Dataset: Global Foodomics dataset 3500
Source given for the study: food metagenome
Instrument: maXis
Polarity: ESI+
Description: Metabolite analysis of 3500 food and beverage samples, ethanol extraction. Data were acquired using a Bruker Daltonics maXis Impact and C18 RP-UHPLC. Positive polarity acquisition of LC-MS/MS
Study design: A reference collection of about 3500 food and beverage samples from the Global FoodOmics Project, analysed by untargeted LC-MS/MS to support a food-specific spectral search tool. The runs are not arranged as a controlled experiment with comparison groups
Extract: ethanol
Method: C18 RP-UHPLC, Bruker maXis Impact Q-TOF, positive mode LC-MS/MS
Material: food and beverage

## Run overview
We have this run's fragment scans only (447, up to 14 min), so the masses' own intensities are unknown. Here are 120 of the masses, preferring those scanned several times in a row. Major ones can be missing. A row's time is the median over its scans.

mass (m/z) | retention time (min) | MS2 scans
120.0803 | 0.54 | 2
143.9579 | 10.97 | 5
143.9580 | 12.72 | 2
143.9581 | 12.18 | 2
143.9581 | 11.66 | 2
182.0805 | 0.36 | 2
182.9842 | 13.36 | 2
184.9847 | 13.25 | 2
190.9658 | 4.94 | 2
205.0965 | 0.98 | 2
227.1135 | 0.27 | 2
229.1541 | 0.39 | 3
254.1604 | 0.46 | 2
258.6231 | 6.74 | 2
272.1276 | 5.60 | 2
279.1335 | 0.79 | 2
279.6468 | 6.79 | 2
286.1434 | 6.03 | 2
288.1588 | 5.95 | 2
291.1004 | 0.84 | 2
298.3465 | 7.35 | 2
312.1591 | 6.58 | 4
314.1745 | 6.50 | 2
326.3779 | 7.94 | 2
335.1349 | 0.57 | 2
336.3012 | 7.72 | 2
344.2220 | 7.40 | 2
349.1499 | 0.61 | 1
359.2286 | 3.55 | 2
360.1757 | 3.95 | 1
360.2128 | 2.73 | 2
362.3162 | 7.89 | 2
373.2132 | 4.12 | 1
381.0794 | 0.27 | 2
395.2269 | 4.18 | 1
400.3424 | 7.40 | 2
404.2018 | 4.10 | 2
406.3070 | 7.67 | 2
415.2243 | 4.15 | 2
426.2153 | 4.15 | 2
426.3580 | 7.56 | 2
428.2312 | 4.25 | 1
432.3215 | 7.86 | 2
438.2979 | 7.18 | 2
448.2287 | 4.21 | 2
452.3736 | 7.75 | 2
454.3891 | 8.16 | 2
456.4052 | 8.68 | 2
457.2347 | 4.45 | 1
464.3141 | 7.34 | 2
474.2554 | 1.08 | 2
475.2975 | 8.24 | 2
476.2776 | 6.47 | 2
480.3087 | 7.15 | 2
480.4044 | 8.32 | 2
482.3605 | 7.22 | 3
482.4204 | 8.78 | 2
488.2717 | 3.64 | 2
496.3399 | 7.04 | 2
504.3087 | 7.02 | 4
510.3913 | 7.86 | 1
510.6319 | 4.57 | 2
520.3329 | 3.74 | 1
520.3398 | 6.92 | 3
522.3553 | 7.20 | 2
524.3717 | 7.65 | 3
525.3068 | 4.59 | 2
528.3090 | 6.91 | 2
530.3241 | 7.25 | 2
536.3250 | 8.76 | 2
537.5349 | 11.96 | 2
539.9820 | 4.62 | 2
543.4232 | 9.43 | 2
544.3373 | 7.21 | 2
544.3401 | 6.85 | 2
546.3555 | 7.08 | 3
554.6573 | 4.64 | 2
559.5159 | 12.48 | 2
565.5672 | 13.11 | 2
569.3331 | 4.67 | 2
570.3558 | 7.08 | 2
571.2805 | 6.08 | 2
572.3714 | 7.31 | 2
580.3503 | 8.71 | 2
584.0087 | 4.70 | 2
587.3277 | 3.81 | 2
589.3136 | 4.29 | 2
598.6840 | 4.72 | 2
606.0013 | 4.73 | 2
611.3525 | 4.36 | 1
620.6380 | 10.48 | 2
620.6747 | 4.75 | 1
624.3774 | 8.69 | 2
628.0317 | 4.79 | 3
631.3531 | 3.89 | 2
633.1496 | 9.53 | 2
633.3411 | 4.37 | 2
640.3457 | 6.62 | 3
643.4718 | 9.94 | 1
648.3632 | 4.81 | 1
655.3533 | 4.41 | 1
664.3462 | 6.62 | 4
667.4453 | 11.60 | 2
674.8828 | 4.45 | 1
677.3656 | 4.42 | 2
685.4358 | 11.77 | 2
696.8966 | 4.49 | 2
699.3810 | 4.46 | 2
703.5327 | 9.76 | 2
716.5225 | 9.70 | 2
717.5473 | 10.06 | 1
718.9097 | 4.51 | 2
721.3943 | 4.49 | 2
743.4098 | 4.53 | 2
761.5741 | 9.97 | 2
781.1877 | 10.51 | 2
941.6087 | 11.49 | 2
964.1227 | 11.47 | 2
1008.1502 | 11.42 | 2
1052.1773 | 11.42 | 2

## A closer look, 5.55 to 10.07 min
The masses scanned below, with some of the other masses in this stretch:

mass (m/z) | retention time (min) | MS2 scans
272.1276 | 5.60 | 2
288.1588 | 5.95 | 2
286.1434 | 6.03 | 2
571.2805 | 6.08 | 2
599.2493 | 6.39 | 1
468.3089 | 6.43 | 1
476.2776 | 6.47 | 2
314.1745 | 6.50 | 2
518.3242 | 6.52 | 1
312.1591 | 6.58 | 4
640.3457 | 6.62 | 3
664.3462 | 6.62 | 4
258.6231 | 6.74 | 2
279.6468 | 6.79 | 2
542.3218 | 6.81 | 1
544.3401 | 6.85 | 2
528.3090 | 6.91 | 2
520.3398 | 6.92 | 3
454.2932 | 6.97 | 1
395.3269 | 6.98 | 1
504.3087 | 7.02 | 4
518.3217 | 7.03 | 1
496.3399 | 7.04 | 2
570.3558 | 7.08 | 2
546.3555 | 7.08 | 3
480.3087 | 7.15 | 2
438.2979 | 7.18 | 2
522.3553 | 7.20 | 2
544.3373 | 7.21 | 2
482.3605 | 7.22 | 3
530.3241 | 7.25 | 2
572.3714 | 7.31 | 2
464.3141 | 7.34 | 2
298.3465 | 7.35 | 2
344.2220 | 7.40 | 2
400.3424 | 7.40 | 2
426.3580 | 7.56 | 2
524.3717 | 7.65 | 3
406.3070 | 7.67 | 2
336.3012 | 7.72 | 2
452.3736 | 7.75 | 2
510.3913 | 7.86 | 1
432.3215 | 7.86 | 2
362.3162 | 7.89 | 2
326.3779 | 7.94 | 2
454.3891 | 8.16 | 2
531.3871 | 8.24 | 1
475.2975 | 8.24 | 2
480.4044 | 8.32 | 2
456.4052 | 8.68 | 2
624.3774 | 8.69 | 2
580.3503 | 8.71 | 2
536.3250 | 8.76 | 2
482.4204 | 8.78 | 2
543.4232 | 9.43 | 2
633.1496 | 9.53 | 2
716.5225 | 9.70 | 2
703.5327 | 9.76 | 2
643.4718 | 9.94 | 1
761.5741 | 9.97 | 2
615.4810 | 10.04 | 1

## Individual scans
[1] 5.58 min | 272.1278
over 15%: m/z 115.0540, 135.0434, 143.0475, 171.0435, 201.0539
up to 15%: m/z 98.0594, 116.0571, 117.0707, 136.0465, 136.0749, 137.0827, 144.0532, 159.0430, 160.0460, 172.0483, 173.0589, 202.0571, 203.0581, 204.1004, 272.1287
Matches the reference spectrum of Piperyline. Formula C16H17NO3, ion [M+H]+, structure O=C(C=CC=Cc1ccc2c(c1)OCO2)N1CCCC1. (Organoheterocyclic compounds > Benzodioxoles).
Annotated peaks:
98.0594: C5H8NO+ from *C(=O)N1CCCC1
115.0540: C9H7+ (loss of C7H11NO3)
135.0434: C8H7O2+ (loss of C8H11NO)
136.0749: C8H10NO+ (loss of C8H8O2)
159.0430: C10H7O2+ (loss of C6H11NO)
171.0435: C11H7O2+ (loss of C5H11NO)
173.0589: C11H9O2+ from *C=CC=Cc1ccc2c(c1)OCO2
201.0539: C12H9O3+ from *C(=O)C=CC=Cc1ccc2c(c1)OCO2
272.1287: C16H18NO3+ (precursor)

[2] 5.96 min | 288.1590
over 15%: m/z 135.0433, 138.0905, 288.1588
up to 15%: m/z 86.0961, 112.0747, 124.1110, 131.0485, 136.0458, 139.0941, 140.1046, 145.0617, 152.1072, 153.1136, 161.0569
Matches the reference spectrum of Piperanine. Formula C17H21NO3, ion [M+H]+, structure O=C(C=CCCc1ccc2c(c1)OCO2)N1CCCCC1. (Organoheterocyclic compounds > Benzodioxoles).
Annotated peaks:
124.1110: C8H14N+ (loss of C9H8O3)
131.0485: C9H7O+ (loss of C8H15NO2)
135.0433: C8H7O2+ methylenedioxybenzyl or methoxybenzoyl
138.0905: C8H12NO+ from *C=CC(=O)N1CCCCC1
152.1072: C9H14NO+ from *CC=CC(=O)N1CCCCC1
288.1588: C17H22NO3+ (precursor)

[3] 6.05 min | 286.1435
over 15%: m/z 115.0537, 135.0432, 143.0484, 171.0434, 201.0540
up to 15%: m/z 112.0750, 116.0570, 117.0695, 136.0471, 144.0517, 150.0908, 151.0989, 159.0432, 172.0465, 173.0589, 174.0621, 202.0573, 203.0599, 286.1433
Piperine, C17H19NO3, [M+H]+, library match (level 2). SMILES O=C(C=CC=Cc1ccc2c(c1)OCO2)N1CCCCC1. Belongs to Alkaloids and derivatives.
Annotated peaks:
112.0750: C6H10NO+ from *C(=O)N1CCCCC1
115.0537: C9H7+ (loss of C8H13NO3)
117.0695: C9H9+ (loss of C8H11NO3)
135.0432: C8H7O2+ (loss of C9H13NO)
143.0484: C10H7O+ (loss of C7H13NO2)
150.0908: C9H12NO+ (loss of C8H8O2)
159.0432: C10H7O2+ (loss of C7H13NO)
171.0434: C11H7O2+ (loss of C6H13NO)
173.0589: C11H9O2+ from *C=CC=Cc1ccc2c(c1)OCO2
201.0540: C12H9O3+ from *C(=O)C=CC=Cc1ccc2c(c1)OCO2
286.1433: C17H20NO3+ (precursor)

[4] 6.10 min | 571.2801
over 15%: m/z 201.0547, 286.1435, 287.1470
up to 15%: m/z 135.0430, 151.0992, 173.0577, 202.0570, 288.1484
Appears at about the same time as scan 3, and together they fit one molecule, C17H19NO3, as [M+H]+ there and [2M+H]+ here. So this ion is probably C34H39N2O6+.
Annotated peaks:
201.0547: C12H9O3+
286.1435: C17H20NO3+

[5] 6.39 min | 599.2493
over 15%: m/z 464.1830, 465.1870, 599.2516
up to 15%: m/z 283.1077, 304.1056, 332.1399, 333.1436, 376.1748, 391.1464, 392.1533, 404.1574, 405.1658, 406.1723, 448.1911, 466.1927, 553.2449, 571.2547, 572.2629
Candidate ion formulas, none certain: C30H41ClN2NaO7+ 0.11.

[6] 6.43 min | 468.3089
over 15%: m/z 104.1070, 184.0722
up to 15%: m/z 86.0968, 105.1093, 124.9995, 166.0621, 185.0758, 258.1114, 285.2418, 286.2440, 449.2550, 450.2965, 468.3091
Level 3: LPC 14:0 | C22H46NO7P | [M+H]+.
Annotated peaks:
86.0968: C5H12N+
104.1070: C5H14NO+
124.9995: C2H6O4P+
184.0722: C5H15NO4P+
285.2418: C17H33O3+ (loss of C5H14NO4P)
468.3091: C22H47NO7P+ (precursor)

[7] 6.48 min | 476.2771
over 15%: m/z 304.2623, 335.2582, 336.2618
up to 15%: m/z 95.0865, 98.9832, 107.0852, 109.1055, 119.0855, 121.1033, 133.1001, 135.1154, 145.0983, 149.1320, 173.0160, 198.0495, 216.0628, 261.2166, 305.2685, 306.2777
Level 3: LPE 18:3 | C23H42NO7P | [M+H]+.
Annotated peaks:
98.9832: H4O4P+
107.0852: C8H11+
119.0855: C9H11+
135.1154: C10H15+
216.0628: C5H15NO6P+
304.2623: C20H34NO+ (loss of C3H9O6P)
306.2777: C20H36NO+ (loss of C3H7O6P)
335.2582: C21H35O3+ (loss of C2H8NO4P)

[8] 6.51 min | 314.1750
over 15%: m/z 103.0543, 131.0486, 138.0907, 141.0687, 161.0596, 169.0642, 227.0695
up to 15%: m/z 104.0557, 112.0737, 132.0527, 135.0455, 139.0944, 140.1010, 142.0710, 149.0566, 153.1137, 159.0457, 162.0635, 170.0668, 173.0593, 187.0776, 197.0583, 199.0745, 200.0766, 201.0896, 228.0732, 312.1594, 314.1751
Ion formula C19H24NO3+; adduct and structure open. (p = 1.00). Likely class: Benzodioxoles.
Annotated peaks:
103.0543: C8H7+
131.0486: C9H7O+ (loss of C10H17NO2)
138.0907: C8H12NO+ (loss of C11H12O2)
141.0687: C11H9+ (loss of C8H15NO3)
161.0596: C10H9O2+ (loss of C9H15NO)
169.0642: C12H9O+ (loss of C7H15NO2)
197.0583: C13H9O2+ (loss of C6H15NO)
199.0745: C13H11O2+ (loss of C6H13NO)
227.0695: C14H11O3+ (loss of C5H13N)
314.1751: C19H24NO3+ (precursor)

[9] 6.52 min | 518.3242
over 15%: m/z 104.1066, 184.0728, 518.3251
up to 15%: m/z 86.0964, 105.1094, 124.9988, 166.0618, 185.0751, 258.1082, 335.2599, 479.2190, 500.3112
Fragments are those of a lysophosphatidylcholine. Mass fits LPC 18:3, C26H48NO7P, as [M+H]+.
Annotated peaks:
86.0964: C5H12N+
104.1066: C5H14NO+
124.9988: C2H6O4P+
184.0728: C5H15NO4P+
518.3251: C26H49NO7P+ (precursor)

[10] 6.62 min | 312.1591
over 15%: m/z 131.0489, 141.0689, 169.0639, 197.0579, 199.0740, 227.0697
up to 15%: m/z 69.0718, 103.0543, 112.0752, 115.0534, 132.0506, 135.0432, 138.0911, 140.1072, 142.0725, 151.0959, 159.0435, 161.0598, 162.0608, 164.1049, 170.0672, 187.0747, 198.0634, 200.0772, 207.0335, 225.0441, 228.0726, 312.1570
Ion formula C19H22NO3+; adduct and structure open. (p = 1.00). Likely class: Benzodioxoles.
Annotated peaks:
103.0543: C8H7+
112.0752: C6H10NO+
131.0489: C9H7O+ (loss of C10H15NO2)
138.0911: C8H12NO+ (loss of C11H10O2)
141.0689: C11H9+ (loss of C8H13NO3)
161.0598: C10H9O2+ (loss of C9H13NO)
169.0639: C12H9O+ (loss of C7H13NO2)
199.0740: C13H11O2+ (loss of C6H11NO)
227.0697: C14H11O3+ (loss of C5H11N)
312.1570: C19H22NO3+ (precursor)

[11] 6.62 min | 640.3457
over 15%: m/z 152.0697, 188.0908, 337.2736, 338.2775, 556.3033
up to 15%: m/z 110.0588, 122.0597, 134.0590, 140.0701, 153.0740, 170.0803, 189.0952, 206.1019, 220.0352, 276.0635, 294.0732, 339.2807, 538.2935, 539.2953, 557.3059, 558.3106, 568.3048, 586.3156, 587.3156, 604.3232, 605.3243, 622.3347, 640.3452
Likely formula C29H54NO12P ([M+H]+, ion C29H55NO12P+). (p = 0.98). Likely class: Glycerophospholipids.
Ranked candidates for C29H54NO12P [M+H]+:
CCCCCC=CCC=CCCCCCCCC(=O)OCC(O)COP(=O)(O)OCCNCC1(O)OCC(O)C(O)C1O 44%
CCCCCC=CCC=CCCCCCCCC(=O)OC(CO)COP(=O)(O)OCCNCC1(O)OCC(O)C(O)C1O 27%
Hexosyl LPE 18:2, CCCCCC=CCC=CCCCCCCCC(=O)OC(CO)COP(=O)(O)OCCNC1OC(CO)C(O)C(O)C1O 6%
other 23%
Annotated peaks:
122.0597: C7H8NO+
140.0701: C7H10NO2+
152.0697: C8H10NO2+
170.0803: C8H12NO3+
188.0908: C8H14NO4+
206.1019: C8H16NO5+
220.0352: C7H11NO5P+
294.0732: C10H17NO7P+
337.2736: C21H37O3+
556.3033: C28H47NO8P+
604.3232: C29H51NO10P+ (loss of 2 H2O)
640.3452: C29H55NO12P+ (precursor)

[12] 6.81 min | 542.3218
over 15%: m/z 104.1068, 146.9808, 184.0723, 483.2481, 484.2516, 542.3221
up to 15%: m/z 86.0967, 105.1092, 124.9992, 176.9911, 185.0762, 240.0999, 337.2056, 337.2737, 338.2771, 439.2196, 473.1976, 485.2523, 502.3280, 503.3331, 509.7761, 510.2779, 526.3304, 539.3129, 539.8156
Likely formula C26H50NO7P ([M+Na]+, ion C26H50NNaO7P+). (p = 0.99). Likely class: Glycerophospholipids.
Annotated peaks:
104.1068: C5H14NO+
146.9808: C2H5NaO4P+
337.2737: C21H37O3+
483.2481: C23H41NaO7P+ (loss of C3H9N)
502.3280: C26H49NO6P+ (loss of HNaO)

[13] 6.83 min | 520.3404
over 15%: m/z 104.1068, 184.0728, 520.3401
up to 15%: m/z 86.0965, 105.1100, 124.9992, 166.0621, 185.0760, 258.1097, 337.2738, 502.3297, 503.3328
Fragments are those of a lysophosphatidylcholine. Mass fits LPC 18:2, C26H50NO7P, as [M+H]+.
Annotated peaks:
86.0965: C5H12N+
104.1068: C5H14NO+
124.9992: C2H6O4P+
184.0728: C5H15NO4P+
520.3401: C26H51NO7P+ (precursor)

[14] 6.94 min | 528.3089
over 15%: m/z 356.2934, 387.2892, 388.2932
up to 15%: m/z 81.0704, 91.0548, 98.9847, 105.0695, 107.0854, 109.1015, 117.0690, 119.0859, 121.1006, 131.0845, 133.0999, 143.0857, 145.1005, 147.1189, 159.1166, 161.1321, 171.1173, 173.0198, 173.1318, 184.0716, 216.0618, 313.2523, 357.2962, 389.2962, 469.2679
Lipid: LPE 22:5 (C27H46NO7P, [M+H]+).
Annotated peaks:
81.0704: C6H9+
105.0695: C8H9+
107.0854: C8H11+
117.0690: C9H9+
119.0859: C9H11+
121.1006: C9H13+
131.0845: C10H11+
133.0999: C10H13+
143.0857: C11H11+
145.1005: C11H13+
159.1166: C12H15+
173.0198: C3H10O6P+
216.0618: C5H15NO6P+
313.2523: C22H33O+
356.2934: C24H38NO+ (loss of C3H9O6P)
387.2892: C25H39O3+ (loss of C2H8NO4P)

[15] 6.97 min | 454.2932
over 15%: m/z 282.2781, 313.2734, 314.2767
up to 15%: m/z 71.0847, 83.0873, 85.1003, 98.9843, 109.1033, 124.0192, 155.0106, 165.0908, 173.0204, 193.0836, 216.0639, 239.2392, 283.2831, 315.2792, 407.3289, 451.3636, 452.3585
lysophosphatidylethanolamine; LPE 16:0; C21H44NO7P; [M+H]+.
Annotated peaks:
155.0106: C3H8O5P+
282.2781: C18H36NO+ (loss of C3H9O6P)
313.2734: C19H37O3+ (loss of C2H8NO4P)

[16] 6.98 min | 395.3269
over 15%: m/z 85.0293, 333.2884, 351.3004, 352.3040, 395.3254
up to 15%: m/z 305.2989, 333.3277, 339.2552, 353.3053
Candidate ion formulas, none certain: C23H43N2O3+ 0.44.

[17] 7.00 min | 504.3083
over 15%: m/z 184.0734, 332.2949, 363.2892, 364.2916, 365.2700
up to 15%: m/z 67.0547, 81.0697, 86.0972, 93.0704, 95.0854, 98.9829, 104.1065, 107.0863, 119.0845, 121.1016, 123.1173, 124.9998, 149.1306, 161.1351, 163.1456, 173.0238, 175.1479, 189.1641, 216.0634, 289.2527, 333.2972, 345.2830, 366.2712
Ion formula C25H47NO7P+; adduct and structure open. (p = 1.00). Likely class: Glycerophospholipids.
Annotated peaks:
93.0704: C7H9+
95.0854: C7H11+
104.1065: C5H14NO+
119.0845: C9H11+
124.9998: C2H6O4P+
184.0734: C5H15NO4P+
332.2949: C22H38NO+ (loss of C3H9O6P)
363.2892: C23H39O3+ (loss of C2H8NO4P)

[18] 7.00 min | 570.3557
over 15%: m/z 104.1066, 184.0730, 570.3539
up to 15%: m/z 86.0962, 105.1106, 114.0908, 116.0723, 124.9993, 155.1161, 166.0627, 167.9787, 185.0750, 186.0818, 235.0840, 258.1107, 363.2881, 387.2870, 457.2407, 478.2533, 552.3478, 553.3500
Lipid: LPC 22:5 (C30H52NO7P, [M+H]+).
Annotated peaks:
86.0962: C5H12N+
104.1066: C5H14NO+
124.9993: C2H6O4P+
184.0730: C5H15NO4P+
570.3539: C30H53NO7P+ (precursor)

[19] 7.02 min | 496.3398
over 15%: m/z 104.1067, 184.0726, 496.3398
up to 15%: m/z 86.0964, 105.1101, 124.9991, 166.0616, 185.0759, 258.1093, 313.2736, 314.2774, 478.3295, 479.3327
Lipid: LPC 16:0 (C24H50NO7P, [M+H]+).
Annotated peaks:
86.0964: C5H12N+
104.1067: C5H14NO+
124.9991: C2H6O4P+
184.0726: C5H15NO4P+
313.2736: C19H37O3+ (loss of C5H14NO4P)
478.3295: C24H49NO6P+ (loss of H2O)
496.3398: C24H51NO7P+ (precursor)

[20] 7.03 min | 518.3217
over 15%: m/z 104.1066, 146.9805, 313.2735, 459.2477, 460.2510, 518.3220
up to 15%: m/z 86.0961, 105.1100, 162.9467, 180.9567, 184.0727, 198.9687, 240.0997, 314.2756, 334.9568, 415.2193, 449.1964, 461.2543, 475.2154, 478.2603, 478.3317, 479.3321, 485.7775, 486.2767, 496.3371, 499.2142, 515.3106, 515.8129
Elutes with scan 19, and the two masses fit one molecule, C24H50NO7P, as [M+H]+ there and [M+Na]+ here. [M+Na]+ of LPC 16:0, C24H50NO7P. (p = 0.95).
Annotated peaks:
86.0961: C5H12N+
104.1066: C5H14NO+
146.9805: C2H5NaO4P+
313.2735: C19H37O3+
459.2477: C21H41NaO7P+ (loss of C3H9N)
518.3220: C24H50NNaO7P+ (precursor)

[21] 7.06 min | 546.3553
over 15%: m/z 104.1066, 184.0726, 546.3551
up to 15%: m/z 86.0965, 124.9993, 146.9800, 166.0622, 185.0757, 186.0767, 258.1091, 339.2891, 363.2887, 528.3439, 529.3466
[M+H]+ of LPC 20:3, C28H52NO7P (rule-based lipid annotation).
Annotated peaks:
104.1066: C5H14NO+
184.0726: C5H15NO4P+
528.3439: C28H51NO6P+ (loss of H2O)
546.3551: C28H53NO7P+ (precursor)

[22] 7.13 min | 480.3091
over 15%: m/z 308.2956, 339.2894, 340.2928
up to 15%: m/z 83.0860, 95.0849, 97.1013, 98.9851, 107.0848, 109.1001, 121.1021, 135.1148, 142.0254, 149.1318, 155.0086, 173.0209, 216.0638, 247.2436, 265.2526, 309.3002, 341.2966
lysophosphatidylethanolamine; LPE 18:1; C23H46NO7P; [M+H]+. The chain is known only by its carbons and double bonds.
Annotated peaks:
265.2526: C18H33O+
339.2894: C21H39O3+ (loss of C2H8NO4P)

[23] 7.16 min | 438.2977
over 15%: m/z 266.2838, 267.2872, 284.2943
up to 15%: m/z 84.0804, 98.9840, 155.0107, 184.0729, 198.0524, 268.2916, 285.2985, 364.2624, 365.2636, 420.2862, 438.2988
LPE O-16:1, C21H44NO6P, [M+H]+ (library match). (ether lysophosphatidylethanolamine).
Annotated peaks:
84.0804: C5H10N+
98.9840: H4O4P+
155.0107: C3H8O5P+
198.0524: C5H13NO5P+
266.2838: C18H36N+ (loss of C3H9O6P)
284.2943: C18H38NO+ (loss of C3H7O5P)
420.2862: C21H43NO5P+ (loss of H2O)
438.2988: C21H45NO6P+ (precursor)

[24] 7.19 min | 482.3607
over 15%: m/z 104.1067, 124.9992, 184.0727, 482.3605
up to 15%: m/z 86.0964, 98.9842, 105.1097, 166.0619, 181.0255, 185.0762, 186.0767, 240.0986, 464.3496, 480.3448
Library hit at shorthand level: LPC O-16:0 | C24H52NO6P | [M+H]+. The spectrum gives chain length, not branching or attachment site. Class: ether lysophosphatidylcholine.
Annotated peaks:
86.0964: C5H12N+
98.9842: H4O4P+
104.1067: C5H14NO+
124.9992: C2H6O4P+
166.0619: C5H13NO3P+
184.0727: C5H15NO4P+
482.3605: C24H53NO6P+ (precursor)

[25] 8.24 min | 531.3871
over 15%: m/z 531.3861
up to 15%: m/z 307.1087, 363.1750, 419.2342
Best ion formula, uncertain: C27H56NaO8+. This ion alone may not settle the call.

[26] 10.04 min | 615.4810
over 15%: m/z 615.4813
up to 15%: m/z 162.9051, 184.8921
Best ion formula, uncertain: C39H65O5+. The selected precursor is its M+2 isotope peak.

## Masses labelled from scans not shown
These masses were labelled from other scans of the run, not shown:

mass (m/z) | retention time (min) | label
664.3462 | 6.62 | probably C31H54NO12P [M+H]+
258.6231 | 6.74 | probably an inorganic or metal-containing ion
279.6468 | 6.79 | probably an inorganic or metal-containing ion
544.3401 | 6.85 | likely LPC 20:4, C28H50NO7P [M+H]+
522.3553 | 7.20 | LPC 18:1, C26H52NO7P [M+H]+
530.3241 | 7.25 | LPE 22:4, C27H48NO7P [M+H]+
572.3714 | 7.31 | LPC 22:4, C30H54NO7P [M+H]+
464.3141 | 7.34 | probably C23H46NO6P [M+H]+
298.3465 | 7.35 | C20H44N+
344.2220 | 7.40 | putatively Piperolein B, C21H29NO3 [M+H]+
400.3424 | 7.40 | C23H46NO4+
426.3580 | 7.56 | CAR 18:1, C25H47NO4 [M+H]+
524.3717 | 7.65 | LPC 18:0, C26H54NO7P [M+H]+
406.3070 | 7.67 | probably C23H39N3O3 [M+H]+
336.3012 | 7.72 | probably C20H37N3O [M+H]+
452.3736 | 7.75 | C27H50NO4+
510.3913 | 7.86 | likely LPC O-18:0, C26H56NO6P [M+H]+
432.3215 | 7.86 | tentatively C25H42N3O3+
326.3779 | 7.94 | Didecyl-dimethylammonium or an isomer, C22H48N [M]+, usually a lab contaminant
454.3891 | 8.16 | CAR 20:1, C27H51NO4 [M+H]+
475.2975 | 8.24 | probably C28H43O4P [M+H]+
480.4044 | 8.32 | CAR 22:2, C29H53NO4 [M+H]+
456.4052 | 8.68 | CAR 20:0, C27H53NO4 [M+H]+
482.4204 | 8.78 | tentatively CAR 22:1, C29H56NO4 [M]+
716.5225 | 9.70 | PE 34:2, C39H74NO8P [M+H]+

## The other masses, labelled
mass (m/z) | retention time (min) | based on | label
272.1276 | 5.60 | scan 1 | putatively Piperyline, C16H17NO3 [M+H]+
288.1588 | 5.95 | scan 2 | putatively Piperanine, C17H21NO3 [M+H]+
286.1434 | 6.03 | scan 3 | putatively Piperine, C17H19NO3 [M+H]+
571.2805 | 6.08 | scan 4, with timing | probably [2M+H]+ of the molecule that gives 286.1434 (putatively Piperine)
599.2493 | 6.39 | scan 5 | no label
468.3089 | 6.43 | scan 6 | LPC 14:0, C22H46NO7P [M+H]+
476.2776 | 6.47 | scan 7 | LPE 18:3, C23H42NO7P [M+H]+
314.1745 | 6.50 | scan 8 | C19H24NO3+
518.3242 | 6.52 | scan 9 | LPC 18:3, C26H48NO7P [M+H]+
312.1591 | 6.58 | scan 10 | C19H22NO3+
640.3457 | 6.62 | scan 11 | probably C29H54NO12P [M+H]+
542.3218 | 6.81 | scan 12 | probably C26H50NO7P [M+Na]+
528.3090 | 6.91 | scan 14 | LPE 22:5, C27H46NO7P [M+H]+
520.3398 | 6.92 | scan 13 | LPC 18:2, C26H50NO7P [M+H]+
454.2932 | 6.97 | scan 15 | LPE 16:0, C21H44NO7P [M+H]+
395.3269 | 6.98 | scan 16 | no label
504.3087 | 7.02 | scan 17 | C25H47NO7P+
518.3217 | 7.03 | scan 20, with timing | probably [M+Na]+ of the molecule that gives 496.3399 (LPC 16:0)
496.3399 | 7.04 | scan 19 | LPC 16:0, C24H50NO7P [M+H]+
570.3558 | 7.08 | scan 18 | LPC 22:5, C30H52NO7P [M+H]+
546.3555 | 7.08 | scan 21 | LPC 20:3, C28H52NO7P [M+H]+
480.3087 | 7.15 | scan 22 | LPE 18:1, C23H46NO7P [M+H]+
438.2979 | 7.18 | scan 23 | putatively LPE O-16:1, C21H44NO6P [M+H]+
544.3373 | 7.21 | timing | probably [M+Na]+ of the molecule that gives 522.3553 (LPC 18:1)
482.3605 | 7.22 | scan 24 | putatively LPC O-16:0, C24H52NO6P [M+H]+
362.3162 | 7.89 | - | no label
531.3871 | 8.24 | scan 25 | tentatively C27H56NaO8+
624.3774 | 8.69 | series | likely a PEG-type polymer or detergent, in a series with steps of C2H4O
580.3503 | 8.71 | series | likely a PEG-type polymer or detergent, in a series with steps of C2H4O
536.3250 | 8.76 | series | likely a PEG-type polymer or detergent, in a series with steps of C2H4O
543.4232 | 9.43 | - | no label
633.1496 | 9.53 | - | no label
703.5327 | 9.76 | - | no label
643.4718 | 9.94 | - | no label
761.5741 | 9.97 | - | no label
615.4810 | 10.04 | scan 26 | perhaps an isotope peak of C39H65O5+

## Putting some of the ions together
- At 6.03 min, 2 masses probably come from one molecule, putatively Piperine (C17H19NO3): 286.1434 [M+H]+ and 571.2805 [2M+H]+.
- At 7.04 min, 2 masses probably come from one molecule, LPC 16:0 (C24H50NO7P): 496.3399 [M+H]+ and 518.3217 [M+Na]+.
- At 7.20 min, 2 masses probably come from one molecule, LPC 18:1 (C26H52NO7P): 522.3553 [M+H]+ and 544.3373 [M+Na]+.